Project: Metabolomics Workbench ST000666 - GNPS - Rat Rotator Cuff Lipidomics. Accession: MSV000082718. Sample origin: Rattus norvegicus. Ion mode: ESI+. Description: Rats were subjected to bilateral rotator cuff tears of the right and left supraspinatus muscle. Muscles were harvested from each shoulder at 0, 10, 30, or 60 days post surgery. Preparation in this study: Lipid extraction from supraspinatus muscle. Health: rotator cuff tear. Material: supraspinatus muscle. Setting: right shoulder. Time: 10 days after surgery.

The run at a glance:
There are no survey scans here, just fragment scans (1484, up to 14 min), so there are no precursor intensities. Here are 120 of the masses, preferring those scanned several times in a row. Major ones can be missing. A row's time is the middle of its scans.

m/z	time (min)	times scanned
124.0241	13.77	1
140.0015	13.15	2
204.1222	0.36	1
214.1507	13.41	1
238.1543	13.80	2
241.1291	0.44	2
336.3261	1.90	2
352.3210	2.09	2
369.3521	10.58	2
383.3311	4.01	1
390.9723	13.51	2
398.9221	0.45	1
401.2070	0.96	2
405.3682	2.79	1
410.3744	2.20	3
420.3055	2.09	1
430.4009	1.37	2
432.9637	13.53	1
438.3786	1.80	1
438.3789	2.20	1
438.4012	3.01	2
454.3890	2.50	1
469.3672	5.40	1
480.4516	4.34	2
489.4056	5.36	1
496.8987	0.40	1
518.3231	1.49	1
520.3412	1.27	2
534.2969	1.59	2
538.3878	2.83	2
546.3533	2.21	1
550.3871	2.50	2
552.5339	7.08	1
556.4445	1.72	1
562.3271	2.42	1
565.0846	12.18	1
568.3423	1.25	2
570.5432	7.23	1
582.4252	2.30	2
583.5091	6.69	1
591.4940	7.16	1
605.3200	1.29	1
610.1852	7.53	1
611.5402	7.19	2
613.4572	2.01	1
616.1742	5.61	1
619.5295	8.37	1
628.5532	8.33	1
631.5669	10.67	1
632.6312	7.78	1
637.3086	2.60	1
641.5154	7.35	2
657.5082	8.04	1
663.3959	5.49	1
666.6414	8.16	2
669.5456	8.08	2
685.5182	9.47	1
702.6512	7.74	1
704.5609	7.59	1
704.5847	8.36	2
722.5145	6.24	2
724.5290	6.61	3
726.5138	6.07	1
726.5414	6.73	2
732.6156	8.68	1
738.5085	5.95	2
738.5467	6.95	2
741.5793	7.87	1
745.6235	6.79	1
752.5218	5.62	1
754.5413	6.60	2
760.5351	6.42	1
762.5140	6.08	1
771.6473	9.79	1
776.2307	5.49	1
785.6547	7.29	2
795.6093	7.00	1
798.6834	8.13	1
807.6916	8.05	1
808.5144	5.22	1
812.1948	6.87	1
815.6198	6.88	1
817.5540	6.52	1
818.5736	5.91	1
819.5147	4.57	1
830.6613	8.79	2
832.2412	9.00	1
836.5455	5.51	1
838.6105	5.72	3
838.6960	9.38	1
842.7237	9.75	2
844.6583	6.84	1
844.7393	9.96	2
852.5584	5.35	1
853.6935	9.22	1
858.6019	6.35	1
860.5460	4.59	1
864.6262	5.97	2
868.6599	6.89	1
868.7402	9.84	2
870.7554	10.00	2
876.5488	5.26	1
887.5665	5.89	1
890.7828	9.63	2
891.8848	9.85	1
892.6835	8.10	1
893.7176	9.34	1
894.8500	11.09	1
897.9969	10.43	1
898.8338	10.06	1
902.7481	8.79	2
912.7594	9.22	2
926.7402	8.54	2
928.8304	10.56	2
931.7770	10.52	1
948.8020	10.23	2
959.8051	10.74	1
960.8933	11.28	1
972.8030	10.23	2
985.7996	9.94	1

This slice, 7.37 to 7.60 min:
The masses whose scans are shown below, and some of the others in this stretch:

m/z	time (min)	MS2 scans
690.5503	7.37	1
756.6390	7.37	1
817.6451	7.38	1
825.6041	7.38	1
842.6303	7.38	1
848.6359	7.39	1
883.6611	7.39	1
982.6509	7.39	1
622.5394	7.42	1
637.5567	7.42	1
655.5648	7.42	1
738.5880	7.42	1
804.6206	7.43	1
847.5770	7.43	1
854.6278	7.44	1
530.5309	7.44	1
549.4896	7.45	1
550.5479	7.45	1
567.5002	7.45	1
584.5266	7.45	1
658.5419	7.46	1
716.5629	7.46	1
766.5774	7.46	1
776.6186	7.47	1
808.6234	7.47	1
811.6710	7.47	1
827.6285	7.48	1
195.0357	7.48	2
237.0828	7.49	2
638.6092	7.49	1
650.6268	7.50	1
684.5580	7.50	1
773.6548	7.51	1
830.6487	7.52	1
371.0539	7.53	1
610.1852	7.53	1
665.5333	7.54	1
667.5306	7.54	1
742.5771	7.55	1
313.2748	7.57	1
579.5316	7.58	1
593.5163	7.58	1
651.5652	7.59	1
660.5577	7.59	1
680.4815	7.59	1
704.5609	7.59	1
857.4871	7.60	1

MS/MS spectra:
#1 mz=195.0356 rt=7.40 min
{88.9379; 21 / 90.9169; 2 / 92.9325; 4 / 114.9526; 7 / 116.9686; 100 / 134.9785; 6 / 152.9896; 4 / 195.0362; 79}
Reads as inorganic or metal-containing ion. Estimated probability 0.80.

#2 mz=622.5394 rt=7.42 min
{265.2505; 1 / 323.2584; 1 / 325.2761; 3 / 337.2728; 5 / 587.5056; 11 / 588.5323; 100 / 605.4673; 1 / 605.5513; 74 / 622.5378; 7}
Reads as inorganic or metal-containing ion. Estimated probability 0.65.

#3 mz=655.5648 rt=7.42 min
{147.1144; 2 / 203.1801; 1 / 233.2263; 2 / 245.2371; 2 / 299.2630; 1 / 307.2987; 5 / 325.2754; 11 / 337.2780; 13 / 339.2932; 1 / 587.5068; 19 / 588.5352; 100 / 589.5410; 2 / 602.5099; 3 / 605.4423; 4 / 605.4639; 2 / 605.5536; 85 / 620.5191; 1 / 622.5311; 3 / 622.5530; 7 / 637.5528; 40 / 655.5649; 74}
Reads as inorganic or metal-containing ion. Estimated probability 0.65.

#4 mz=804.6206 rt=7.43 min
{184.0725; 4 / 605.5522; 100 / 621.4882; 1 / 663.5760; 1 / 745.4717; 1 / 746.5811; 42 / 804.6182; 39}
Ion formula probably C46H88NNaO6P+. Another ion of the same compound would help confirm this.

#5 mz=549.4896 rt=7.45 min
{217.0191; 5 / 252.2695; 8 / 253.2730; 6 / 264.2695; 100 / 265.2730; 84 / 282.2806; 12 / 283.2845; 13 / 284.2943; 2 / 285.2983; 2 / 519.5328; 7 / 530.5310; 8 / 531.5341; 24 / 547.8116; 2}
Ion formula probably C35H65O4+. Another ion of the same compound would help confirm this.

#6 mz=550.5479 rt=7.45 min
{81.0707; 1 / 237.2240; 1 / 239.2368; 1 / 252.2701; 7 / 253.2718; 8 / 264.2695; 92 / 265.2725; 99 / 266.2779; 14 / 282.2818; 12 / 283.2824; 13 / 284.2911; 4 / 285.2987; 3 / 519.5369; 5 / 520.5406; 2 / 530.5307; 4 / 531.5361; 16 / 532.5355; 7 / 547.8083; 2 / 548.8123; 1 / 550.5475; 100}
Ion formula probably C36H70NO2+. The selected precursor is its M+2 isotope peak.

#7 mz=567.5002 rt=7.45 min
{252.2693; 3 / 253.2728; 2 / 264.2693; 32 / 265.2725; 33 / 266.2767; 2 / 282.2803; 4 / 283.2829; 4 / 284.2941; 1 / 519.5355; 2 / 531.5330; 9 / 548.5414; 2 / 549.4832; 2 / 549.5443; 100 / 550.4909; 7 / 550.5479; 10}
Ion formula C35H67O5+; adduct and structure open. This scan alone may not settle the call. Some main peaks are unassigned, so the spectrum may be mixed.

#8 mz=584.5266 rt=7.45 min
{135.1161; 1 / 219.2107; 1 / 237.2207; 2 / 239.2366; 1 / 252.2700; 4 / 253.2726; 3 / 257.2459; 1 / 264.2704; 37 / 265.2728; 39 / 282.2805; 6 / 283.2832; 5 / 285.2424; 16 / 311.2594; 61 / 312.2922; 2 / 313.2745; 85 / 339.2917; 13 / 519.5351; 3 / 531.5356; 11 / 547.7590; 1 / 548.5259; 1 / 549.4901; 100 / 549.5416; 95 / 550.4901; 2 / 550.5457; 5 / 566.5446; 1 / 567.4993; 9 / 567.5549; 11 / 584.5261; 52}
Ion formula C35H70NO5+; adduct and structure open. Estimated probability 1.00. Likely class: Glycerolipids.
Peaks: 584.5261: C35H70NO5+ (precursor) | 567.4993: C35H67O5+ (loss of NH3) | 549.4901: C35H65O4+ (loss of H2O + NH3) | 339.2917: C21H39O3+ | 313.2745: C19H37O3+ | 311.2594: C19H35O3+ | 285.2424: C17H33O3+ | 282.2805: C18H36NO+ | 264.2704: C18H34N+

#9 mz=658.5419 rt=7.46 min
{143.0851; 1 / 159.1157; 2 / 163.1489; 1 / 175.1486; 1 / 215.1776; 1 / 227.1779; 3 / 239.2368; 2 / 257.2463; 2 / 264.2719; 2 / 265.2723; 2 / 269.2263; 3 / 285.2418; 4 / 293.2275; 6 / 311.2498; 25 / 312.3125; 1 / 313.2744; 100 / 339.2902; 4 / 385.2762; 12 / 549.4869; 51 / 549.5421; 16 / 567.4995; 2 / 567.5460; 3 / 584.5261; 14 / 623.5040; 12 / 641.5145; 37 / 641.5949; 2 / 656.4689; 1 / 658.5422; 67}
Fragments are those of a diacylglycerol. Mass fits DG 16:0_22:6, C41H68O5, as [M+NH4]+.
Peaks: 658.5422: C41H72NO5+ (precursor) | 641.5145: C41H69O5+ (loss of NH3) | 623.5040: C41H67O4+ (loss of H2O + NH3) | 549.5421: C40H69+ | 549.4869: C35H65O4+ | 385.2762: C25H37O3+ | 313.2744: C19H37O3+ | 293.2275: C22H29+

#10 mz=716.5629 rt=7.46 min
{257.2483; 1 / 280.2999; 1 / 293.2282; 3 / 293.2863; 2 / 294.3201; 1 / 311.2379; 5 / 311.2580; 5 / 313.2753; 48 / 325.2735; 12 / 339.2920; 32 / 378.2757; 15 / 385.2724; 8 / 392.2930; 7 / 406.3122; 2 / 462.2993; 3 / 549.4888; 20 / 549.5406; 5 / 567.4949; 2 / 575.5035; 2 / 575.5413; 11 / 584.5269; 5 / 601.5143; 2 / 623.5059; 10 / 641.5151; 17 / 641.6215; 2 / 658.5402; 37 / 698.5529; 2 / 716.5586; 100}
Ion C40H79NO7P+, likely [M+H]+ of C40H78NO7P; structure open. Estimated probability 0.87. Likely class: Glycerophospholipids.
Peaks: 716.5586: C40H79NO7P+ (precursor) | 698.5529: C40H77NO6P+ (loss of H2O) | 575.5413: C38H71O3+ | 549.4888: C35H65O4+ | 462.2993: C23H45NO6P+ | 392.2930: C20H43NO4P+ | 385.2724: C18H42O6P+ | 378.2757: C23H38O4+• | 339.2920: C21H39O3+ | 325.2735: C20H37O3+ | 313.2753: C19H37O3+ | 311.2580: C19H35O3+ | 311.2379: C22H31O+ | 293.2863: C20H37O+ | 293.2282: C22H29+

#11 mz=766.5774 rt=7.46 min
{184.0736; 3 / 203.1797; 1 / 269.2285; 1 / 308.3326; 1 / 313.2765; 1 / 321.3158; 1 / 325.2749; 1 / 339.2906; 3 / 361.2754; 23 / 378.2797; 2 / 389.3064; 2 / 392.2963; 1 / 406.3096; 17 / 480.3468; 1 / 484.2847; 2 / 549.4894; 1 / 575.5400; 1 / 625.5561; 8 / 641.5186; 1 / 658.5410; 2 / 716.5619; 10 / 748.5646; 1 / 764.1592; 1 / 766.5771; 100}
Ion formula C44H81NO7P+; adduct and structure open. Estimated probability 0.98. Likely class: Glycerophospholipids.
Peaks: 766.5771: C44H81NO7P+ (precursor) | 748.5646: C44H79NO6P+ (loss of H2O) | 716.5619: C40H79NO7P+ (loss of C4H2) | 625.5561: C42H73O3+ | 575.5400: C38H71O3+ | 549.4894: C35H65O4+ | 484.2847: C25H43NO6P+ | 389.3064: C25H41O3+ | 361.2754: C23H37O3+ | 339.2906: C21H39O3+ | 325.2749: C20H37O3+ | 308.3326: C21H42N+ | 184.0736: C5H15NO4P+

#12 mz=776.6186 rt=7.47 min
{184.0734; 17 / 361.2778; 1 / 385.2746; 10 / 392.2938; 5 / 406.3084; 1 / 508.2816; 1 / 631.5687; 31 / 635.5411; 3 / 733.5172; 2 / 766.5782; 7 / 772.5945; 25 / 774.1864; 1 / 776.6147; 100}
Level 3: PC 35:0 | C43H86NO8P | [M+H]+.
Peaks: 776.6147: C43H87NO8P+ (precursor) | 635.5411: C36H76O6P+ | 631.5687: C41H75O4+ | 392.2938: C20H43NO4P+ | 385.2746: C25H37O3+ | 184.0734: C5H15NO4P+

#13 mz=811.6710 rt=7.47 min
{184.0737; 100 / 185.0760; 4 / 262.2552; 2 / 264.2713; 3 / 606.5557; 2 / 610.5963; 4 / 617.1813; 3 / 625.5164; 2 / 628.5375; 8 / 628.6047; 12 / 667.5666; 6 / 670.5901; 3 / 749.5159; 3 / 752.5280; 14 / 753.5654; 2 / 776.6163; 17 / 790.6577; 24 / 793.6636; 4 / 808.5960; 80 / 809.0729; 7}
Lipid: SM 42:3;O2 (C47H91N2O6P, [M+H]+). Only the total of carbons and double bonds is known.
Peaks: 793.6636: C47H90N2O5P+ (loss of H2O) | 628.6047: C42H78NO2+ | 184.0737: C5H15NO4P+

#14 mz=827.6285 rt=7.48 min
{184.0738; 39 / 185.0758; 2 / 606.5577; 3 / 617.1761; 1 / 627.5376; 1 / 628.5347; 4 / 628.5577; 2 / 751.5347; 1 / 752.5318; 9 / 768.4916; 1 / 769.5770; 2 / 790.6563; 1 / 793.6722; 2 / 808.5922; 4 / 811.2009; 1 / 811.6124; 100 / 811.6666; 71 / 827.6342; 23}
Ion C46H88N2O8P+, likely [M+NH4]+ of C46H84NO8P; structure open. Estimated probability 0.80.
Peaks: 827.6342: C46H88N2O8P+ (precursor) | 811.6124: C46H86NO8P+• | 184.0738: C5H15NO4P+

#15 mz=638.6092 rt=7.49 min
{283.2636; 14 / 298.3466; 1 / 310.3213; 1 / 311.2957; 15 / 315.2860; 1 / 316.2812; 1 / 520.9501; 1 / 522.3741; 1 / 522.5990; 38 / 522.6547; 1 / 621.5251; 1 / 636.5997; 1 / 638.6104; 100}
Ion formula probably C40H80NO4+. Estimated probability 0.85.
Peaks: 638.6104: C40H80NO4+ (precursor) | 522.5990: C36H76N+ | 311.2957: C20H39O2+ | 283.2636: C18H35O2+

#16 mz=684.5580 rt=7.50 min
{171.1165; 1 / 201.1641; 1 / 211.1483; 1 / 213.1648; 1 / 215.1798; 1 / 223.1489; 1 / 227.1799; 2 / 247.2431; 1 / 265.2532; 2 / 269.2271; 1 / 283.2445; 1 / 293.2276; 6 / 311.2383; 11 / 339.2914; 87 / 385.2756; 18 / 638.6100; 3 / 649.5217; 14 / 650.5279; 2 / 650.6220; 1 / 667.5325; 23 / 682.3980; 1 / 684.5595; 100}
DG 18:1_22:6, C43H70O5, [M+NH4]+; diacylglycerol by its class-specific fragments. Double-bond positions are not determined.
Peaks: 684.5595: C43H74NO5+ (precursor) | 667.5325: C43H71O5+ (loss of NH3) | 649.5217: C43H69O4+ (loss of H2O + NH3) | 385.2756: C25H37O3+ | 339.2914: C21H39O3+ | 311.2383: C22H31O+ | 293.2276: C22H29+

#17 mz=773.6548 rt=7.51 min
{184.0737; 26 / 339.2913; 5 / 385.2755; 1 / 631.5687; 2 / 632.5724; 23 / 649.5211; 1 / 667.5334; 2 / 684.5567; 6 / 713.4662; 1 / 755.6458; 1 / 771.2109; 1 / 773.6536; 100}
Lipid: SM 39:1;O2 (C44H89N2O6P, [M+H]+). Only the total of carbons and double bonds is known.
Peaks: 773.6536: C44H90N2O6P+ (precursor) | 385.2755: C25H37O3+ | 339.2913: C21H39O3+ | 184.0737: C5H15NO4P+

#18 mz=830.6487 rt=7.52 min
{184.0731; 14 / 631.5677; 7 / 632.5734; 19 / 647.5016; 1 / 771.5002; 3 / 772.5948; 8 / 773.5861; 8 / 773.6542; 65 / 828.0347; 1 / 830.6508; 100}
Likely the lipid HexCer 42:3;O2 (C48H89NO8, [M+Na]+). Another ion of the same compound would help confirm this. Estimated probability 0.84.

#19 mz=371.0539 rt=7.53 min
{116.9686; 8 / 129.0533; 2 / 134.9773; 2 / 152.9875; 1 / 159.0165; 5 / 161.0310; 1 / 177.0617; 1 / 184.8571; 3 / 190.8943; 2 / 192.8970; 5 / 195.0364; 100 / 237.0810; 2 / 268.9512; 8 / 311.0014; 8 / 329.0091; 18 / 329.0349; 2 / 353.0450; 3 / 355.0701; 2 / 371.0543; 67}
Reads as metal adduct ion. Estimated probability 0.78.

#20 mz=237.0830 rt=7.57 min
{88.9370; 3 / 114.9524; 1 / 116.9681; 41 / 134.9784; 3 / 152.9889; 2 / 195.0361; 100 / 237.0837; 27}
Reads as inorganic or metal-containing ion. Estimated probability 0.93.

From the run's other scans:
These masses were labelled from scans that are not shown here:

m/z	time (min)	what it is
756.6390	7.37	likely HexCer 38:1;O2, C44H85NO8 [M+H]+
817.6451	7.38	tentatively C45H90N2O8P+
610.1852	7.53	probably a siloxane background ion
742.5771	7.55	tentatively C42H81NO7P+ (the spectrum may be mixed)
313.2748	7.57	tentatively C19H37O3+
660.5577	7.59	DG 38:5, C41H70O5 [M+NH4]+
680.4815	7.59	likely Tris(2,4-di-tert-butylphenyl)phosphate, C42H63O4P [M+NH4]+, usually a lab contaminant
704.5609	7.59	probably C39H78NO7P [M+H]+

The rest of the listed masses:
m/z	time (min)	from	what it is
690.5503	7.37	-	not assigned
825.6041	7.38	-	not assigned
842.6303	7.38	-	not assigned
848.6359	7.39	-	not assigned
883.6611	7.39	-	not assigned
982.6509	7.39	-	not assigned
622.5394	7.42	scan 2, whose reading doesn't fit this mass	not assigned
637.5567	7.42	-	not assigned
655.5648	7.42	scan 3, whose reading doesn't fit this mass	not assigned
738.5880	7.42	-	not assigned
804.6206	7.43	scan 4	tentatively C46H88NNaO6P+
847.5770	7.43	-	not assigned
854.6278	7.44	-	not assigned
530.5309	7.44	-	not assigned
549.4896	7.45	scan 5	tentatively C35H65O4+
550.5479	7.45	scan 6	perhaps an isotope peak of C36H70NO2+
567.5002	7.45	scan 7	probably C35H67O5+ (the spectrum may be mixed)
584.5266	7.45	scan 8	C35H70NO5+
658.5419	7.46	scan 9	DG 16:0_22:6, C41H68O5 [M+NH4]+
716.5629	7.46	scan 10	probably C40H78NO7P [M+H]+
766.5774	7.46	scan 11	C44H81NO7P+
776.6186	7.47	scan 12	PC 35:0, C43H86NO8P [M+H]+
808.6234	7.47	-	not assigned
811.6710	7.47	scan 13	SM 42:3;O2, C47H91N2O6P [M+H]+
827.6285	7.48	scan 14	probably C46H84NO8P [M+NH4]+
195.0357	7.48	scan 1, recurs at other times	probably an inorganic or metal-containing ion (perhaps background, or a peak's tail)
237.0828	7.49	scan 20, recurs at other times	probably an inorganic or metal-containing ion (perhaps background, or a peak's tail)
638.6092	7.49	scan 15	tentatively C40H80NO4+
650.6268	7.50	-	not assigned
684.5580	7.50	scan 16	DG 18:1_22:6, C43H70O5 [M+NH4]+
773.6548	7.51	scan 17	SM 39:1;O2, C44H89N2O6P [M+H]+
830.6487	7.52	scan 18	likely HexCer 42:3;O2, C48H89NO8 [M+Na]+
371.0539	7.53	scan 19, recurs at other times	probably a metal adduct ion (perhaps background, or a peak's tail)
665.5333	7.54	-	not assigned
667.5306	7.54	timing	probably [M+H]+ of the molecule that gives 684.5580 (DG 18:1_22:6)
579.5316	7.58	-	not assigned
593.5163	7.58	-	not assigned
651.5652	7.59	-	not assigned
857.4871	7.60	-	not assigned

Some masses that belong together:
- At 7.50 min, 2 masses probably come from one molecule, DG 18:1_22:6 (C43H70O5): 684.5580 [M+NH4]+ and 667.5306 [M+H]+.